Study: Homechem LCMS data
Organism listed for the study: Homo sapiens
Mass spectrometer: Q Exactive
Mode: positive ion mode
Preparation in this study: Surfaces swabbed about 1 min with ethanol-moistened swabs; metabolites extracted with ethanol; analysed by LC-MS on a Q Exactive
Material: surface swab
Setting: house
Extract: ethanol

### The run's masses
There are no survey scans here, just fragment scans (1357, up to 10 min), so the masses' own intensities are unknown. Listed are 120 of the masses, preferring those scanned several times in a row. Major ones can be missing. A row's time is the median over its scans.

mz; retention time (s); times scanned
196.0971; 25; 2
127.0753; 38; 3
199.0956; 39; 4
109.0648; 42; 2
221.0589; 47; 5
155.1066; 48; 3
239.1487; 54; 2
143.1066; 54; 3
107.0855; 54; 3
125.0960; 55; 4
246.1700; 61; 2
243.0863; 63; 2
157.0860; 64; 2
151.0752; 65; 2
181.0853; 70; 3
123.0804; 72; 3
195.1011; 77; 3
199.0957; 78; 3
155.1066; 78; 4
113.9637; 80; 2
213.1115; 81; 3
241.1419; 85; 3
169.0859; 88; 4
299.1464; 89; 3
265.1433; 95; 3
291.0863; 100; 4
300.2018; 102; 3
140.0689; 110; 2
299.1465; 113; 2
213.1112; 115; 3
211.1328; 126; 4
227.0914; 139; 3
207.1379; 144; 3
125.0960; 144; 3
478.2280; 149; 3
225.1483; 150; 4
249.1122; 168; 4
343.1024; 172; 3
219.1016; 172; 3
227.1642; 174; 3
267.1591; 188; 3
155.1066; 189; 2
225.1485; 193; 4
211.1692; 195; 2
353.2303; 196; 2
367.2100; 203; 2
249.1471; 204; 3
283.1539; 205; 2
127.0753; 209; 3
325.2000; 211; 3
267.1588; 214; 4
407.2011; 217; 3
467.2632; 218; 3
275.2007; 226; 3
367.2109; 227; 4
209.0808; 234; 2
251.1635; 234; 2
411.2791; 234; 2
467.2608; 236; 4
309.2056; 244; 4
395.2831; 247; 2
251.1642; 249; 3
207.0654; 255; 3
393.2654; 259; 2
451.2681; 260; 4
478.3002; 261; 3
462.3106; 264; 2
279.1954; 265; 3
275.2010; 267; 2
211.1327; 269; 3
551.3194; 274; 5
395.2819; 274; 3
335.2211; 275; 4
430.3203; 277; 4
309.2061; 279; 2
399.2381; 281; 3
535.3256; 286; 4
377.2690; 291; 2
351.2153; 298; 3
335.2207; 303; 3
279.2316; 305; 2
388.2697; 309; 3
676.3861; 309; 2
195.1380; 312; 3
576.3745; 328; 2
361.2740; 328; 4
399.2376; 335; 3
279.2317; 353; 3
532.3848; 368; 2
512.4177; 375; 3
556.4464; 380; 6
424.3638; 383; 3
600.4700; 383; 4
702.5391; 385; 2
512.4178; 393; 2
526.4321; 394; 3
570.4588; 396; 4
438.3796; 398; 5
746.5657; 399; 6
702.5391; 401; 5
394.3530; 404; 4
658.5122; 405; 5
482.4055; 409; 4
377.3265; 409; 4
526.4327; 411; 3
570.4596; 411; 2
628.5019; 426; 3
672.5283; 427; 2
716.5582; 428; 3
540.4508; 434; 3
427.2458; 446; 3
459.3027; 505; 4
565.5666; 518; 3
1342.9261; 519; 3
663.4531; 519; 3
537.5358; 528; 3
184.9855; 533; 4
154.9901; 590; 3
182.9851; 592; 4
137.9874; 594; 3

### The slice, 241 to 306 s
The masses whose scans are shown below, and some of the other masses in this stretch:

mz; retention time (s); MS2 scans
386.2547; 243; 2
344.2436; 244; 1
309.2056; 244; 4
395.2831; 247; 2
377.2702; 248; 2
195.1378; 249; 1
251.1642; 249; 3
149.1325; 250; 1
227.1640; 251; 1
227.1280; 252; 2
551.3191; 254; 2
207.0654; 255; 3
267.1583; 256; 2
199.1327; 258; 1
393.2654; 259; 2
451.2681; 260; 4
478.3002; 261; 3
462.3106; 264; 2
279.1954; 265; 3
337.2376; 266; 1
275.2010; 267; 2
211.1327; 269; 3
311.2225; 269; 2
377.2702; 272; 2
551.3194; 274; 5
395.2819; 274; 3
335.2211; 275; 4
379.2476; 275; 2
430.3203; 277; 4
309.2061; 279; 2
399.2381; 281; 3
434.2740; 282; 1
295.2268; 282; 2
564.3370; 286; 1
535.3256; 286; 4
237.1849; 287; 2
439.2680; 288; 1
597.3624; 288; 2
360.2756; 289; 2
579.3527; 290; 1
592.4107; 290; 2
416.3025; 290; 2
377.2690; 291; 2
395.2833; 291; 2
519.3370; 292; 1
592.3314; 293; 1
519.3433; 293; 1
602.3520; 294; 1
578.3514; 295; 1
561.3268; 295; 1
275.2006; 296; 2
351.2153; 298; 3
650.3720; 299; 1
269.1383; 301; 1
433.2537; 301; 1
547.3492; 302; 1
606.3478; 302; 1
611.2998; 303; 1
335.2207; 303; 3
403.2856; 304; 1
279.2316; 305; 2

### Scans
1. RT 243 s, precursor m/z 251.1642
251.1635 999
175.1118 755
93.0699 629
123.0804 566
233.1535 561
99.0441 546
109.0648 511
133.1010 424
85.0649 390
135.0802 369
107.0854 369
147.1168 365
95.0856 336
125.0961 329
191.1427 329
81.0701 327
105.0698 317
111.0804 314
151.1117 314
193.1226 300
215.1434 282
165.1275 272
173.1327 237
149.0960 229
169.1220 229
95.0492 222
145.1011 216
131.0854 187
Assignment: Ion formula C15H23O3+; adduct and structure open. Confidence 1.00.
Peak formulas, by exact mass: m/z 251.1635 precursor; m/z 233.1535 C15H21O2+ (loss of H2O); m/z 215.1434 C15H19O+ (loss of 2 H2O); m/z 193.1226 C12H17O2+ (loss of C3H6O); m/z 191.1427 C13H19O+ (loss of C2H4O2); m/z 175.1118 C12H15O+ (loss of C3H8O2); m/z 173.1327 C13H17+ (loss of C2H6O3); m/z 169.1220 C10H17O2+ (loss of C5H6O); m/z 165.1275 C11H17O+ (loss of C4H6O2); m/z 151.1117 C10H15O+ (loss of C5H8O2); m/z 149.0960 C10H13O+ (loss of C5H10O2); m/z 147.1168 C11H15+ (loss of C4H8O3); m/z 145.1011 C11H13+ (loss of C4H10O3); m/z 135.0802 C9H11O+ (loss of C6H12O2); m/z 133.1010 C10H13+ (loss of C5H10O3); m/z 131.0854 C10H11+ (loss of C5H12O3); m/z 125.0961 C8H13O+ (loss of C7H10O2); m/z 123.0804 C8H11O+ (loss of C7H12O2); m/z 111.0804 C7H11O+ (loss of C8H12O2); m/z 109.0648 C7H9O+ (loss of C8H14O2); m/z 107.0854 C8H11+ (loss of C7H12O3); m/z 105.0698 C8H9+ (loss of C7H14O3); m/z 99.0441 C5H7O2+ (loss of C10H16O); m/z 95.0856 C7H11+ (loss of C8H12O3); m/z 95.0492 C6H7O+ (loss of C9H16O2); m/z 93.0699 C7H9+ (loss of C8H14O3); m/z 85.0649 C5H9O+ (loss of C10H14O2); m/z 81.0701 C6H9+ (loss of C9H14O3)

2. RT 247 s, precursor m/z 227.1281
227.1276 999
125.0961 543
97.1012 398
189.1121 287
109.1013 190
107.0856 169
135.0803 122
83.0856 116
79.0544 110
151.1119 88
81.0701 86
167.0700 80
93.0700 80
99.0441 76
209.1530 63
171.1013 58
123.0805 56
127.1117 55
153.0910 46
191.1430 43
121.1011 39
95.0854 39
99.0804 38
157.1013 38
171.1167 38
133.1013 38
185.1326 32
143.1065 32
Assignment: Ion formula C12H19O4+; adduct and structure open. Confidence 1.00.
Peak formulas, by exact mass: m/z 227.1276 precursor; m/z 189.1121 C9H17O4+ (loss of C3H2); m/z 171.1013 C9H15O3+ (loss of C3H4O); m/z 167.0700 C9H11O3+ (loss of C3H8O); m/z 153.0910 C9H13O2+ (loss of C3H6O2); m/z 151.1119 C10H15O+ (loss of C2H4O3); m/z 143.1065 C8H15O2+ (loss of C4H4O2); m/z 135.0803 C9H11O+ (loss of C3H8O3); m/z 133.1013 C10H13+ (loss of C2H6O4); m/z 127.1117 C8H15O+ (loss of C4H4O3); m/z 125.0961 C8H13O+ (loss of C4H6O3); m/z 123.0805 C8H11O+ (loss of C4H8O3); m/z 121.1011 C9H13+ (loss of C3H6O4); m/z 109.1013 C8H13+ (loss of C4H6O4); m/z 107.0856 C8H11+ (loss of C4H8O4); m/z 99.0804 C6H11O+ (loss of C6H8O3); m/z 99.0441 C5H7O2+ (loss of C7H12O2); m/z 97.1012 C7H13+ (loss of C5H6O4); m/z 95.0854 C7H11+ (loss of C5H8O4); m/z 93.0700 C7H9+ (loss of C5H10O4); m/z 83.0856 C6H11+ (loss of C6H8O4); m/z 81.0701 C6H9+ (loss of C6H10O4); m/z 79.0544 C6H7+ (loss of C6H12O4)

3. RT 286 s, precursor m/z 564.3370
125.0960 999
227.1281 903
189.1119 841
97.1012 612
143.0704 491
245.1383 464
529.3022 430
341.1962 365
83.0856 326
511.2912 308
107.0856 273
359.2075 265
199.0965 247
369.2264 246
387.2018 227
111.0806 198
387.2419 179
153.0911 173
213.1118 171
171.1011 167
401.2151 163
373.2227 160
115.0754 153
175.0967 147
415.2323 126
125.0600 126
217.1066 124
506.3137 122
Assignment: Tentative composition C27H50NO11+.
Peak formulas, by exact mass: m/z 529.3022 C27H45O10+ (loss of H2O + NH3); m/z 511.2912 C27H43O9+ (loss of 2 H2O + NH3); m/z 415.2323 C21H35O8+ (loss of C6H15NO3); m/z 387.2018 C19H31O8+ (loss of C8H19NO3); m/z 373.2227 C19H33O7+ (loss of C8H17NO4); m/z 369.2264 C20H33O6+ (loss of C7H17NO5); m/z 359.2075 C18H31O7+; m/z 341.1962 C18H29O6+; m/z 245.1383 C12H21O5+; m/z 227.1281 C12H19O4+; m/z 217.1066 C10H17O5+; m/z 213.1118 C11H17O4+; m/z 199.0965 C10H15O4+; m/z 189.1119 C9H17O4+; m/z 175.0967 C8H15O4+; m/z 171.1011 C9H15O3+; m/z 153.0911 C9H13O2+; m/z 143.0704 C7H11O3+; m/z 125.0960 C8H13O+; m/z 125.0600 C7H9O2+; m/z 115.0754 C6H11O2+; m/z 111.0806 C7H11O+; m/z 107.0856 C8H11+; m/z 97.1012 C7H13+; m/z 83.0856 C6H11+

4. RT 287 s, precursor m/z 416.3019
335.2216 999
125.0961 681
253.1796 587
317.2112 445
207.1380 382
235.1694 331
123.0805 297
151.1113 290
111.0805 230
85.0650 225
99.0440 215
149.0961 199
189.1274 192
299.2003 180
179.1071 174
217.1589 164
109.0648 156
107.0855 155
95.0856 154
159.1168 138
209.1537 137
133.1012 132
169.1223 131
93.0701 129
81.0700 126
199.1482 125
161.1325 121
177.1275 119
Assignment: Candidate ion formulas, none certain: C22H42NO6+ 0.34. By mass alone: 169.1223 C10H17O2+, 161.1325 C12H17+, 159.1168 C12H15+, 149.0961 C10H13O+, 133.1012 C10H13+, 125.0961 C8H13O+, 123.0805 C8H11O+, 111.0805 C7H11O+, 109.0648 C7H9O+, 107.0855 C8H11+, 99.0440 C5H7O2+, 95.0856 C7H11+, 93.0701 C7H9+, 85.0650 C5H9O+, 81.0700 C6H9+.

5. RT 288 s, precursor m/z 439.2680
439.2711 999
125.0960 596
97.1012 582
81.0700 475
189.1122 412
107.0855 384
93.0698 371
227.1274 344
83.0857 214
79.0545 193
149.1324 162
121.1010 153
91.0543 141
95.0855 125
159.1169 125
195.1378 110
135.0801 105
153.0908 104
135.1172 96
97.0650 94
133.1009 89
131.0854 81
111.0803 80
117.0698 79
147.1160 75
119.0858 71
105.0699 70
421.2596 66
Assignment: Tentative composition C24H39O7+. Confidence 0.74.
Peak formulas, by exact mass: m/z 439.2711 precursor; m/z 421.2596 C24H37O6+ (loss of H2O); m/z 227.1274 C12H19O4+; m/z 195.1378 C12H19O2+; m/z 189.1122 C9H17O4+; m/z 159.1169 C12H15+; m/z 153.0908 C9H13O2+; m/z 149.1324 C11H17+; m/z 147.1160 C11H15+; m/z 135.1172 C10H15+; m/z 135.0801 C9H11O+; m/z 133.1009 C10H13+; m/z 131.0854 C10H11+; m/z 125.0960 C8H13O+; m/z 121.1010 C9H13+; m/z 119.0858 C9H11+; m/z 117.0698 C9H9+; m/z 111.0803 C7H11O+; m/z 107.0855 C8H11+; m/z 105.0699 C8H9+; m/z 97.1012 C7H13+; m/z 97.0650 C6H9O+; m/z 95.0855 C7H11+; m/z 93.0698 C7H9+; m/z 91.0543 C7H7+; m/z 83.0857 C6H11+; m/z 81.0700 C6H9+; m/z 79.0545 C6H7+

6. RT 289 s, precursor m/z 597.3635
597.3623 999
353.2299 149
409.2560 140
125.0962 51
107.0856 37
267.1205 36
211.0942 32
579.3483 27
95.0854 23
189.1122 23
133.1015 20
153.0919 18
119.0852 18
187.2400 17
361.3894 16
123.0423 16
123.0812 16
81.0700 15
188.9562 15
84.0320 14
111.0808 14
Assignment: Ion C30H54NaO10+, likely [M+Na]+ of C30H54O10; structure open. Confidence 0.83.
Peak formulas, by exact mass: m/z 597.3623 precursor; m/z 579.3483 C30H52NaO9+ (loss of H2O); m/z 409.2560 C21H38NaO6+ (loss of C9H16O4); m/z 353.2299 C18H34NaO5+; m/z 267.1205 C12H20NaO5+; m/z 211.0942 C9H16NaO4+; m/z 189.1122 C9H17O4+; m/z 153.0919 C9H13O2+; m/z 133.1015 C10H13+; m/z 125.0962 C8H13O+; m/z 123.0812 C8H11O+; m/z 123.0423 C5H8NaO2+; m/z 119.0852 C9H11+; m/z 111.0808 C7H11O+; m/z 107.0856 C8H11+; m/z 95.0854 C7H11+; m/z 81.0700 C6H9+

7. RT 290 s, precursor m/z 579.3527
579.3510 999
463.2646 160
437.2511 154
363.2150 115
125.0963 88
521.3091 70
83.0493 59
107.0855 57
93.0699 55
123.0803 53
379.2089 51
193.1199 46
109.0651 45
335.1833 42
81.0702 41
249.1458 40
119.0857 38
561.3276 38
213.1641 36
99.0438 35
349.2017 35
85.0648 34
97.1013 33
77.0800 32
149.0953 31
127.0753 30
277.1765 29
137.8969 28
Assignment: Tentative composition C32H51O9+.

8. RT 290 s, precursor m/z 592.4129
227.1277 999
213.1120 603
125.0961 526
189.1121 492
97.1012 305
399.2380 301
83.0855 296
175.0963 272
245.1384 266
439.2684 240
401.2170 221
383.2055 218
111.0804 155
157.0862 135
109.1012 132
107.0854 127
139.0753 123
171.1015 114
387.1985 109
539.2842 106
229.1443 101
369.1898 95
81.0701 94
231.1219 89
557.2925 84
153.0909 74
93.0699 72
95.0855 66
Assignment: By mass alone: 171.1015 C9H15O3+, 157.0862 C8H13O3+, 125.0961 C8H13O+, 111.0804 C7H11O+, 109.1012 C8H13+, 107.0854 C8H11+, 97.1012 C7H13+, 95.0855 C7H11+, 93.0699 C7H9+, 83.0855 C6H11+, 81.0701 C6H9+.

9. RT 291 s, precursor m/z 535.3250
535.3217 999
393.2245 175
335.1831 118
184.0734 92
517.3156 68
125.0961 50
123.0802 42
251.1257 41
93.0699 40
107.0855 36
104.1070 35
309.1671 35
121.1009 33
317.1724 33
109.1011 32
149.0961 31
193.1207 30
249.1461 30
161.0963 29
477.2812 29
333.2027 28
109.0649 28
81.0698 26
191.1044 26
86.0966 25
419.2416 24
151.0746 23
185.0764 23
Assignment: Neutral losses: H2O to 517.3156. By mass alone: 149.0961 C10H13O+, 125.0961 C8H13O+, 123.0802 C8H11O+, 121.1009 C9H13+, 109.1011 C8H13+, 109.0649 C7H9O+, 107.0855 C8H11+, 104.1070 C5H14NO+, 93.0699 C7H9+, 86.0966 C5H12N+, 81.0698 C6H9+. Commonly read as 104.1070 (choline), though other structures fit.

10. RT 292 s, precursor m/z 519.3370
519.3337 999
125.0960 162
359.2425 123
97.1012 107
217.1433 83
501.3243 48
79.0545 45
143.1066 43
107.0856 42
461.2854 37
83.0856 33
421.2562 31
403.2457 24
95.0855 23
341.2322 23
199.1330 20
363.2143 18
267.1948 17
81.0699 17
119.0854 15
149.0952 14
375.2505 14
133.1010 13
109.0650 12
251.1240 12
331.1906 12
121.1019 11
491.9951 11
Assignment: By mass alone: 143.1066 C8H15O2+, 133.1010 C10H13+, 125.0960 C8H13O+, 119.0854 C9H11+, 109.0650 C7H9O+, 107.0856 C8H11+, 97.1012 C7H13+, 95.0855 C7H11+, 83.0856 C6H11+, 81.0699 C6H9+, 79.0545 C6H7+.

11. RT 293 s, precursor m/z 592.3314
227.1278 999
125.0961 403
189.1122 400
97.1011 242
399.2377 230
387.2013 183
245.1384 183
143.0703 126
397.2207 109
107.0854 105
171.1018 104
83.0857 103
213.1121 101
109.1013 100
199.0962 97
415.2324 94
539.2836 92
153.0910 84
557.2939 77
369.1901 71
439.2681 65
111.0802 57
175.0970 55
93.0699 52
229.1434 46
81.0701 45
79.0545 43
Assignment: Tentative composition C28H50NO12+.
Peak formulas, by exact mass: m/z 557.2939 C28H45O11+ (loss of H2O + NH3); m/z 539.2836 C28H43O10+ (loss of 2 H2O + NH3); m/z 439.2681 C24H39O7+ (loss of C4H11NO5); m/z 415.2324 C21H35O8+ (loss of C7H15NO4); m/z 399.2377 C21H35O7+ (loss of C7H15NO5); m/z 397.2207 C21H33O7+ (loss of C7H17NO5); m/z 387.2013 C19H31O8+; m/z 369.1901 C19H29O7+; m/z 245.1384 C12H21O5+; m/z 229.1434 C12H21O4+; m/z 227.1278 C12H19O4+; m/z 213.1121 C11H17O4+; m/z 199.0962 C10H15O4+; m/z 189.1122 C9H17O4+; m/z 175.0970 C8H15O4+; m/z 171.1018 C9H15O3+; m/z 153.0910 C9H13O2+; m/z 143.0703 C7H11O3+; m/z 125.0961 C8H13O+; m/z 111.0802 C7H11O+; m/z 109.1013 C8H13+; m/z 107.0854 C8H11+; m/z 97.1011 C7H13+; m/z 93.0699 C7H9+; m/z 83.0857 C6H11+; m/z 81.0701 C6H9+; m/z 79.0545 C6H7+

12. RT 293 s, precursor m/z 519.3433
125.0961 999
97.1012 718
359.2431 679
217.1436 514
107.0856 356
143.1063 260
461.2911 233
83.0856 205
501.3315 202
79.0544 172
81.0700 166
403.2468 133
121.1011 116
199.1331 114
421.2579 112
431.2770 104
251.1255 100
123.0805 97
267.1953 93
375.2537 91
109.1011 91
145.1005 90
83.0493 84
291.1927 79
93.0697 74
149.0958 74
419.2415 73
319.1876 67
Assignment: Candidate ion formulas, none certain: C29H47N2O6+ 0.89. Assuming C29H47N2O6+: fragments: 501.3315 C29H45N2O5+, 461.2911 C27H41O6+, 421.2579 C24H37O6+, 419.2415 C24H35O6+, 403.2468 C24H35O5+, 375.2537 C23H35O4+, 359.2431 C19H35O6+, 319.1876 C14H27N2O6+, 291.1927 C13H27N2O5+, 267.1953 C16H27O3+, 217.1436 C11H21O4+, 199.1331 C11H19O3+, 149.0958 C10H13O+, 145.1005 C11H13+, 143.1063 C8H15O2+, 125.0961 C8H13O+, 123.0805 C8H11O+, 121.1011 C9H13+, 109.1011 C8H13+, 107.0856 C8H11+, 97.1012 C7H13+, 93.0697 C7H9+, 83.0856 C6H11+, 83.0493 C5H7O+, 81.0700 C6H9+, 79.0544 C6H7+. Neutral losses: H2O to 501.3315.

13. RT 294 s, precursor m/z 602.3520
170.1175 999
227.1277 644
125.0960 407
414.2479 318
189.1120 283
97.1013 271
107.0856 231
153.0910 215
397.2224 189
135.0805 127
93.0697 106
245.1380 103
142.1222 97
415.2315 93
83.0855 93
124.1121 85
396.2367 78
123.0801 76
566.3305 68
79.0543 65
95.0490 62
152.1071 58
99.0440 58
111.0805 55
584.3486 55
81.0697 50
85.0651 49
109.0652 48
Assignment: Tentative composition C30H52NO11+. Confidence 0.67.
Peak formulas, by exact mass: m/z 566.3305 C30H48NO9+ (loss of 2 H2O); m/z 415.2315 C21H35O8+ (loss of C9H17NO3); m/z 414.2479 C21H36NO7+ (loss of C9H16O4); m/z 397.2224 C21H33O7+; m/z 396.2367 C21H34NO6+; m/z 245.1380 C12H21O5+; m/z 227.1277 C12H19O4+; m/z 189.1120 C9H17O4+; m/z 170.1175 C9H16NO2+; m/z 153.0910 C9H13O2+; m/z 152.1071 C9H14NO+; m/z 142.1222 C8H16NO+; m/z 135.0805 C9H11O+; m/z 125.0960 C8H13O+; m/z 124.1121 C8H14N+; m/z 123.0801 C8H11O+; m/z 111.0805 C7H11O+; m/z 109.0652 C7H9O+; m/z 107.0856 C8H11+; m/z 99.0440 C5H7O2+; m/z 97.1013 C7H13+; m/z 95.0490 C6H7O+; m/z 93.0697 C7H9+; m/z 85.0651 C5H9O+; m/z 83.0855 C6H11+; m/z 81.0697 C6H9+; m/z 79.0543 C6H7+

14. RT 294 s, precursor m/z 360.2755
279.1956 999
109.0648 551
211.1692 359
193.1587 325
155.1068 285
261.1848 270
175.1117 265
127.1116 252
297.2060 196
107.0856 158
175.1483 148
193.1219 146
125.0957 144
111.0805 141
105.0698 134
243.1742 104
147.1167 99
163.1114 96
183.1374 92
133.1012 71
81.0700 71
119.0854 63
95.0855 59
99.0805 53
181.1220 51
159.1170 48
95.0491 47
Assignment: Candidate ion formulas, none certain: C19H38NO5+ 0.60. Assuming C19H38NO5+: fragment formulas: 297.2060 C17H29O4+, 279.1956 C17H27O3+, 261.1848 C17H25O2+, 243.1742 C17H23O+, 211.1692 C13H23O2+, 193.1587 C13H21O+, 193.1219 C12H17O2+, 183.1374 C11H19O2+, 181.1220 C11H17O2+, 175.1483 C13H19+, 175.1117 C12H15O+, 163.1114 C11H15O+, 159.1170 C12H15+, 155.1068 C9H15O2+, 147.1167 C11H15+, 133.1012 C10H13+, 127.1116 C8H15O+, 125.0957 C8H13O+, 119.0854 C9H11+, 111.0805 C7H11O+, 109.0648 C7H9O+, 107.0856 C8H11+, 105.0698 C8H9+, 99.0805 C6H11O+, 95.0855 C7H11+, 95.0491 C6H7O+, 81.0700 C6H9+.

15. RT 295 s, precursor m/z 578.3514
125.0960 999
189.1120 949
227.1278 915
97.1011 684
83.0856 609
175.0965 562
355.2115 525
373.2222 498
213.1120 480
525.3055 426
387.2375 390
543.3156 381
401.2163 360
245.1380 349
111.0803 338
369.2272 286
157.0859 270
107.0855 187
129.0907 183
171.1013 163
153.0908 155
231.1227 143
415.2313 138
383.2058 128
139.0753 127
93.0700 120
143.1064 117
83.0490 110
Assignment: Tentative composition C28H52NO11+.
Peak formulas, by exact mass: m/z 543.3156 C28H47O10+ (loss of H2O + NH3); m/z 525.3055 C28H45O9+ (loss of 2 H2O + NH3); m/z 415.2313 C21H35O8+ (loss of C7H17NO3); m/z 401.2163 C20H33O8+ (loss of C8H19NO3); m/z 387.2375 C20H35O7+ (loss of C8H17NO4); m/z 373.2222 C19H33O7+; m/z 369.2272 C20H33O6+; m/z 355.2115 C19H31O6+; m/z 245.1380 C12H21O5+; m/z 231.1227 C11H19O5+; m/z 227.1278 C12H19O4+; m/z 213.1120 C11H17O4+; m/z 189.1120 C9H17O4+; m/z 175.0965 C8H15O4+; m/z 171.1013 C9H15O3+; m/z 157.0859 C8H13O3+; m/z 153.0908 C9H13O2+; m/z 143.1064 C8H15O2+; m/z 139.0753 C8H11O2+; m/z 129.0907 C7H13O2+; m/z 125.0960 C8H13O+; m/z 111.0803 C7H11O+; m/z 107.0855 C8H11+; m/z 97.1011 C7H13+; m/z 93.0700 C7H9+; m/z 83.0856 C6H11+; m/z 83.0490 C5H7O+

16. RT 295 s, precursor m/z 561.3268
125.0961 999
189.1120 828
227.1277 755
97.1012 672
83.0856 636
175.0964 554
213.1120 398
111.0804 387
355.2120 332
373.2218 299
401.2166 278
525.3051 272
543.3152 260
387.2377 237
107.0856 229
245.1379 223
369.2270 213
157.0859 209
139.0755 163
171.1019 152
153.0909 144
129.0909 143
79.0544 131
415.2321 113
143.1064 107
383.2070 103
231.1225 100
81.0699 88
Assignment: Tentative composition C28H49O11+.
Peak formulas, by exact mass: m/z 543.3152 C28H47O10+ (loss of H2O); m/z 525.3051 C28H45O9+ (loss of 2 H2O); m/z 415.2321 C21H35O8+ (loss of C7H14O3); m/z 401.2166 C20H33O8+ (loss of C8H16O3); m/z 387.2377 C20H35O7+ (loss of C8H14O4); m/z 383.2070 C20H31O7+ (loss of C8H18O4); m/z 373.2218 C19H33O7+ (loss of C9H16O4); m/z 369.2270 C20H33O6+ (loss of C8H16O5); m/z 355.2120 C19H31O6+; m/z 245.1379 C12H21O5+; m/z 231.1225 C11H19O5+; m/z 227.1277 C12H19O4+; m/z 213.1120 C11H17O4+; m/z 189.1120 C9H17O4+; m/z 175.0964 C8H15O4+; m/z 171.1019 C9H15O3+; m/z 157.0859 C8H13O3+; m/z 153.0909 C9H13O2+; m/z 143.1064 C8H15O2+; m/z 139.0755 C8H11O2+; m/z 129.0909 C7H13O2+; m/z 125.0961 C8H13O+; m/z 111.0804 C7H11O+; m/z 107.0856 C8H11+; m/z 97.1012 C7H13+; m/z 83.0856 C6H11+; m/z 81.0699 C6H9+; m/z 79.0544 C6H7+

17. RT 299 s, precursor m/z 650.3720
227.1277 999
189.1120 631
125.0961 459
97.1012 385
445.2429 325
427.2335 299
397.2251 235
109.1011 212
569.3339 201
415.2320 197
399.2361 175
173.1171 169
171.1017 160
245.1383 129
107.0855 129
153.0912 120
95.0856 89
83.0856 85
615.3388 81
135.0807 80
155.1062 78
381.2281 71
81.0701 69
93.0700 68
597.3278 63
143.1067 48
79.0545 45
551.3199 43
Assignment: Tentative composition C31H56NO13+.
Peak formulas, by exact mass: m/z 615.3388 C31H51O12+ (loss of H2O + NH3); m/z 597.3278 C31H49O11+ (loss of 2 H2O + NH3); m/z 569.3339 C30H49O10+; m/z 551.3199 C30H47O9+; m/z 445.2429 C22H37O9+; m/z 427.2335 C22H35O8+; m/z 415.2320 C21H35O8+; m/z 399.2361 C21H35O7+; m/z 381.2281 C21H33O6+; m/z 245.1383 C12H21O5+; m/z 227.1277 C12H19O4+; m/z 189.1120 C9H17O4+; m/z 173.1171 C9H17O3+; m/z 171.1017 C9H15O3+; m/z 155.1062 C9H15O2+; m/z 153.0912 C9H13O2+; m/z 143.1067 C8H15O2+; m/z 135.0807 C9H11O+; m/z 125.0961 C8H13O+; m/z 109.1011 C8H13+; m/z 107.0855 C8H11+; m/z 97.1012 C7H13+; m/z 95.0856 C7H11+; m/z 93.0700 C7H9+; m/z 83.0856 C6H11+; m/z 81.0701 C6H9+; m/z 79.0545 C6H7+

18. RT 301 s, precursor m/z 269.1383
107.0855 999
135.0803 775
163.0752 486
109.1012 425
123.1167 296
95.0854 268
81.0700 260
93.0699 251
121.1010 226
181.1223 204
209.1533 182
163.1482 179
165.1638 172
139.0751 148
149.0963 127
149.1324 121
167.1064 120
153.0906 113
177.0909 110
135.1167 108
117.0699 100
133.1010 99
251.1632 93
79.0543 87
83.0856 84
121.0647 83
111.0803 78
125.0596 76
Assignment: Ion C14H21O5+, likely [M+H]+ of C14H20O5; structure open. Confidence 0.72.
Candidates for C14H20O5 [M+H]+, with the chance of each: C=C(COC(C)=O)CC1(C(=O)OCC)CCCC1=O, p=5%; CCOC(=O)C1=COC(OC(C)=O)C2C(C)CCC12, p=5%; CCOC(=O)C1(CC=CCOC(C)=O)CCCC1=O, p=3%; other, p=87%
Peak formulas, by exact mass: m/z 181.1223 C11H17O2+ (loss of C3H4O3); m/z 177.0909 C11H13O2+ (loss of C3H8O3); m/z 167.1064 C10H15O2+ (loss of C4H6O3); m/z 163.1482 C12H19+ (loss of C2H2O5); m/z 163.0752 C10H11O2+ (loss of C4H10O3); m/z 153.0906 C9H13O2+ (loss of C5H8O3); m/z 149.1324 C11H17+ (loss of C3H4O5); m/z 149.0963 C10H13O+ (loss of C4H8O4); m/z 139.0751 C8H11O2+ (loss of C6H10O3); m/z 135.1167 C10H15+ (loss of C4H6O5); m/z 135.0803 C9H11O+ (loss of C5H10O4); m/z 133.1010 C10H13+ (loss of C4H8O5); m/z 125.0596 C7H9O2+ (loss of C7H12O3); m/z 123.1167 C9H15+ (loss of C5H6O5); m/z 121.1010 C9H13+ (loss of C5H8O5); m/z 121.0647 C8H9O+ (loss of C6H12O4); m/z 117.0699 C9H9+ (loss of C5H12O5); m/z 111.0803 C7H11O+ (loss of C7H10O4); m/z 109.1012 C8H13+ (loss of C6H8O5); m/z 107.0855 C8H11+ (loss of C6H10O5); m/z 95.0854 C7H11+ (loss of C7H10O5); m/z 93.0699 C7H9+ (loss of C7H12O5); m/z 83.0856 C6H11+ (loss of C8H10O5); m/z 81.0700 C6H9+ (loss of C8H12O5); m/z 79.0543 C6H7+ (loss of C8H14O5)

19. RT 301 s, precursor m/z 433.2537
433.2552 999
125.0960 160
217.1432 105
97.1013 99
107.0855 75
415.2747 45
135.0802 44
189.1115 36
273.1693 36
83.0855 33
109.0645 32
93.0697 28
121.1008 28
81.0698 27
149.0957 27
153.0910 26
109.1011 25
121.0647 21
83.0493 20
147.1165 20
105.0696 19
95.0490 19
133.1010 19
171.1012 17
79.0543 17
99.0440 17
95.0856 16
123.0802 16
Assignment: Candidate ion formulas, none certain: C20H37N2O8+ 0.37. By mass alone: 147.1165 C11H15+, 135.0802 C9H11O+, 133.1010 C10H13+, 125.0960 C8H13O+, 123.0802 C8H11O+, 121.1008 C9H13+, 121.0647 C8H9O+, 109.1011 C8H13+, 107.0855 C8H11+, 105.0696 C8H9+, 99.0440 C5H7O2+, 97.1013 C7H13+, 95.0856 C7H11+, 95.0490 C6H7O+, 93.0697 C7H9+, 83.0855 C6H11+, 83.0493 C5H7O+, 81.0698 C6H9+, 79.0543 C6H7+.

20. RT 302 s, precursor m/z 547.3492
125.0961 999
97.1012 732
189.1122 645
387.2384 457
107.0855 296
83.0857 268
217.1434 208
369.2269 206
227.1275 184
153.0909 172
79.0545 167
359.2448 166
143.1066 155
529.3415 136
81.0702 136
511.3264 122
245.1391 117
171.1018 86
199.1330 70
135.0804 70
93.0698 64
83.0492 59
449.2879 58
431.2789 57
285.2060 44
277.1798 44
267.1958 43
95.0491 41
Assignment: Ion C28H51O10+, likely [M+H]+ of C28H50O10; structure open. Confidence 0.83.
Peak formulas, by exact mass: m/z 511.3264 C28H47O8+ (loss of 2 H2O); m/z 449.2879 C26H41O6+; m/z 431.2789 C26H39O5+; m/z 387.2384 C20H35O7+ (loss of C8H16O3); m/z 369.2269 C20H33O6+ (loss of C8H18O4); m/z 285.2060 C16H29O4+; m/z 277.1798 C17H25O3+; m/z 267.1958 C16H27O3+; m/z 245.1391 C12H21O5+; m/z 227.1275 C12H19O4+; m/z 217.1434 C11H21O4+; m/z 199.1330 C11H19O3+; m/z 189.1122 C9H17O4+; m/z 171.1018 C9H15O3+; m/z 153.0909 C9H13O2+; m/z 143.1066 C8H15O2+; m/z 135.0804 C9H11O+; m/z 125.0961 C8H13O+; m/z 107.0855 C8H11+; m/z 97.1012 C7H13+; m/z 95.0491 C6H7O+; m/z 93.0698 C7H9+; m/z 83.0857 C6H11+; m/z 83.0492 C5H7O+; m/z 81.0702 C6H9+; m/z 79.0545 C6H7+

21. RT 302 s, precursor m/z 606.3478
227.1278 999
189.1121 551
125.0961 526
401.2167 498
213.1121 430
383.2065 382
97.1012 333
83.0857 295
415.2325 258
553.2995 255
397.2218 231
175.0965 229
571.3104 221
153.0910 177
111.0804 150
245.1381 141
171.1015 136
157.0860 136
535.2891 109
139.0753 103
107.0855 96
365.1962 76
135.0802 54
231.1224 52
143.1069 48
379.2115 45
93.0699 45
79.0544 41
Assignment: Tentative composition C29H52NO12+.
Peak formulas, by exact mass: m/z 571.3104 C29H47O11+ (loss of H2O + NH3); m/z 553.2995 C29H45O10+ (loss of 2 H2O + NH3); m/z 535.2891 C29H43O9+; m/z 415.2325 C21H35O8+ (loss of C8H17NO4); m/z 401.2167 C20H33O8+; m/z 397.2218 C21H33O7+; m/z 383.2065 C20H31O7+; m/z 245.1381 C12H21O5+; m/z 231.1224 C11H19O5+; m/z 227.1278 C12H19O4+; m/z 213.1121 C11H17O4+; m/z 189.1121 C9H17O4+; m/z 175.0965 C8H15O4+; m/z 171.1015 C9H15O3+; m/z 157.0860 C8H13O3+; m/z 153.0910 C9H13O2+; m/z 143.1069 C8H15O2+; m/z 139.0753 C8H11O2+; m/z 135.0802 C9H11O+; m/z 125.0961 C8H13O+; m/z 111.0804 C7H11O+; m/z 107.0855 C8H11+; m/z 97.1012 C7H13+; m/z 93.0699 C7H9+; m/z 83.0857 C6H11+; m/z 79.0544 C6H7+

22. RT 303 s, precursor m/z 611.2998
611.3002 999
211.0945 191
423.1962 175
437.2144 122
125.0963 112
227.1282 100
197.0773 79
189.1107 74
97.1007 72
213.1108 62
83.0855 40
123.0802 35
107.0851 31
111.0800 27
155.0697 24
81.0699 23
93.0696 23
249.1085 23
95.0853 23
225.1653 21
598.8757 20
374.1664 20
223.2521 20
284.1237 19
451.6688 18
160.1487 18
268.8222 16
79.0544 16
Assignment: Tentative composition C29H48NaO12+.
Peak formulas, by exact mass: m/z 611.3002 precursor; m/z 437.2144 C21H34NaO8+ (loss of C8H14O4); m/z 227.1282 C12H19O4+; m/z 211.0945 C9H16NaO4+; m/z 155.0697 C8H11O3+; m/z 125.0963 C8H13O+; m/z 123.0802 C8H11O+; m/z 111.0800 C7H11O+; m/z 107.0851 C8H11+; m/z 97.1007 C7H13+; m/z 95.0853 C7H11+; m/z 93.0696 C7H9+; m/z 83.0855 C6H11+; m/z 81.0699 C6H9+; m/z 79.0544 C6H7+

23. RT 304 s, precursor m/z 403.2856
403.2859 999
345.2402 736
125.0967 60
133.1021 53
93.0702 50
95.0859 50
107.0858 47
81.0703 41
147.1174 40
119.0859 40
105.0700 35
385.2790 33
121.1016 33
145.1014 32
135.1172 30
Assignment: By mass alone: 147.1174 C11H15+, 125.0967 C8H13O+, 119.0859 C9H11+, 107.0858 C8H11+, 95.0859 C7H11+, 93.0702 C7H9+, 81.0703 C6H9+.

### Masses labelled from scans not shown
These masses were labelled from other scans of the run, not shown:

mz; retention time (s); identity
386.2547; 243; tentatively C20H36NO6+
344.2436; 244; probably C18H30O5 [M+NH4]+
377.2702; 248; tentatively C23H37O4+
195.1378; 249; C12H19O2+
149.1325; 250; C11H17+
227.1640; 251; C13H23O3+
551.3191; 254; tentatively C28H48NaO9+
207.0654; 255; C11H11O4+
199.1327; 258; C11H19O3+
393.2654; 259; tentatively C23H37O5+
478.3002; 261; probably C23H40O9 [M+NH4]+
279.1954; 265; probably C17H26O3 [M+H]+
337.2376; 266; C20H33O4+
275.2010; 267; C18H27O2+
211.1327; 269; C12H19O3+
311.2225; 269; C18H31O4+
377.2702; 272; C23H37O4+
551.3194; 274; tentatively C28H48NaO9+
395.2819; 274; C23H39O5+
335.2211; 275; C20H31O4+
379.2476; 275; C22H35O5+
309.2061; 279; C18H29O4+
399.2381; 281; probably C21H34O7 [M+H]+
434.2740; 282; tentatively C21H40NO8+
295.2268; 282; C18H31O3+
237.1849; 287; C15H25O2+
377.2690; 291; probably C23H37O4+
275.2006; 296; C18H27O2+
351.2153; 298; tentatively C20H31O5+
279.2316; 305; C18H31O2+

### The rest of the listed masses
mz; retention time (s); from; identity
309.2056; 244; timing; probably [M+H-H2O]+ of the molecule that gives 344.2436 (C18H30O5)
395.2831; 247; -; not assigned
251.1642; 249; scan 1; C15H23O3+
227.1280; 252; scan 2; C12H19O4+
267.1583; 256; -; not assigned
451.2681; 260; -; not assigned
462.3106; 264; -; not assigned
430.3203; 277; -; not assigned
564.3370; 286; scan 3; tentatively C27H50NO11+
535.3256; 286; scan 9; not assigned
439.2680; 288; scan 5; tentatively C24H39O7+
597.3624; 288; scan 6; probably C30H54O10 [M+Na]+
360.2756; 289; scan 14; not assigned
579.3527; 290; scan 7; tentatively C32H51O9+
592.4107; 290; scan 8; not assigned
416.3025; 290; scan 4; not assigned
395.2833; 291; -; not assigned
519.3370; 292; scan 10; not assigned
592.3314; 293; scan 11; tentatively C28H50NO12+
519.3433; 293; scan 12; not assigned
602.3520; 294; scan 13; tentatively C30H52NO11+
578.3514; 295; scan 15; tentatively C28H52NO11+
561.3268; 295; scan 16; tentatively C28H49O11+
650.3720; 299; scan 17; tentatively C31H56NO13+
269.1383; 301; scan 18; probably C14H20O5 [M+H]+
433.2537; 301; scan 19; not assigned
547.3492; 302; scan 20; probably C28H50O10 [M+H]+
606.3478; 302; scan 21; tentatively C29H52NO12+
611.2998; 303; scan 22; tentatively C29H48NaO12+
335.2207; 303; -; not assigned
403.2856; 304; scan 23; not assigned

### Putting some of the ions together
- At 244 s, 2 masses probably come from one molecule, C18H30O5: 344.2436 [M+NH4]+ and 309.2056 [M+H-H2O]+.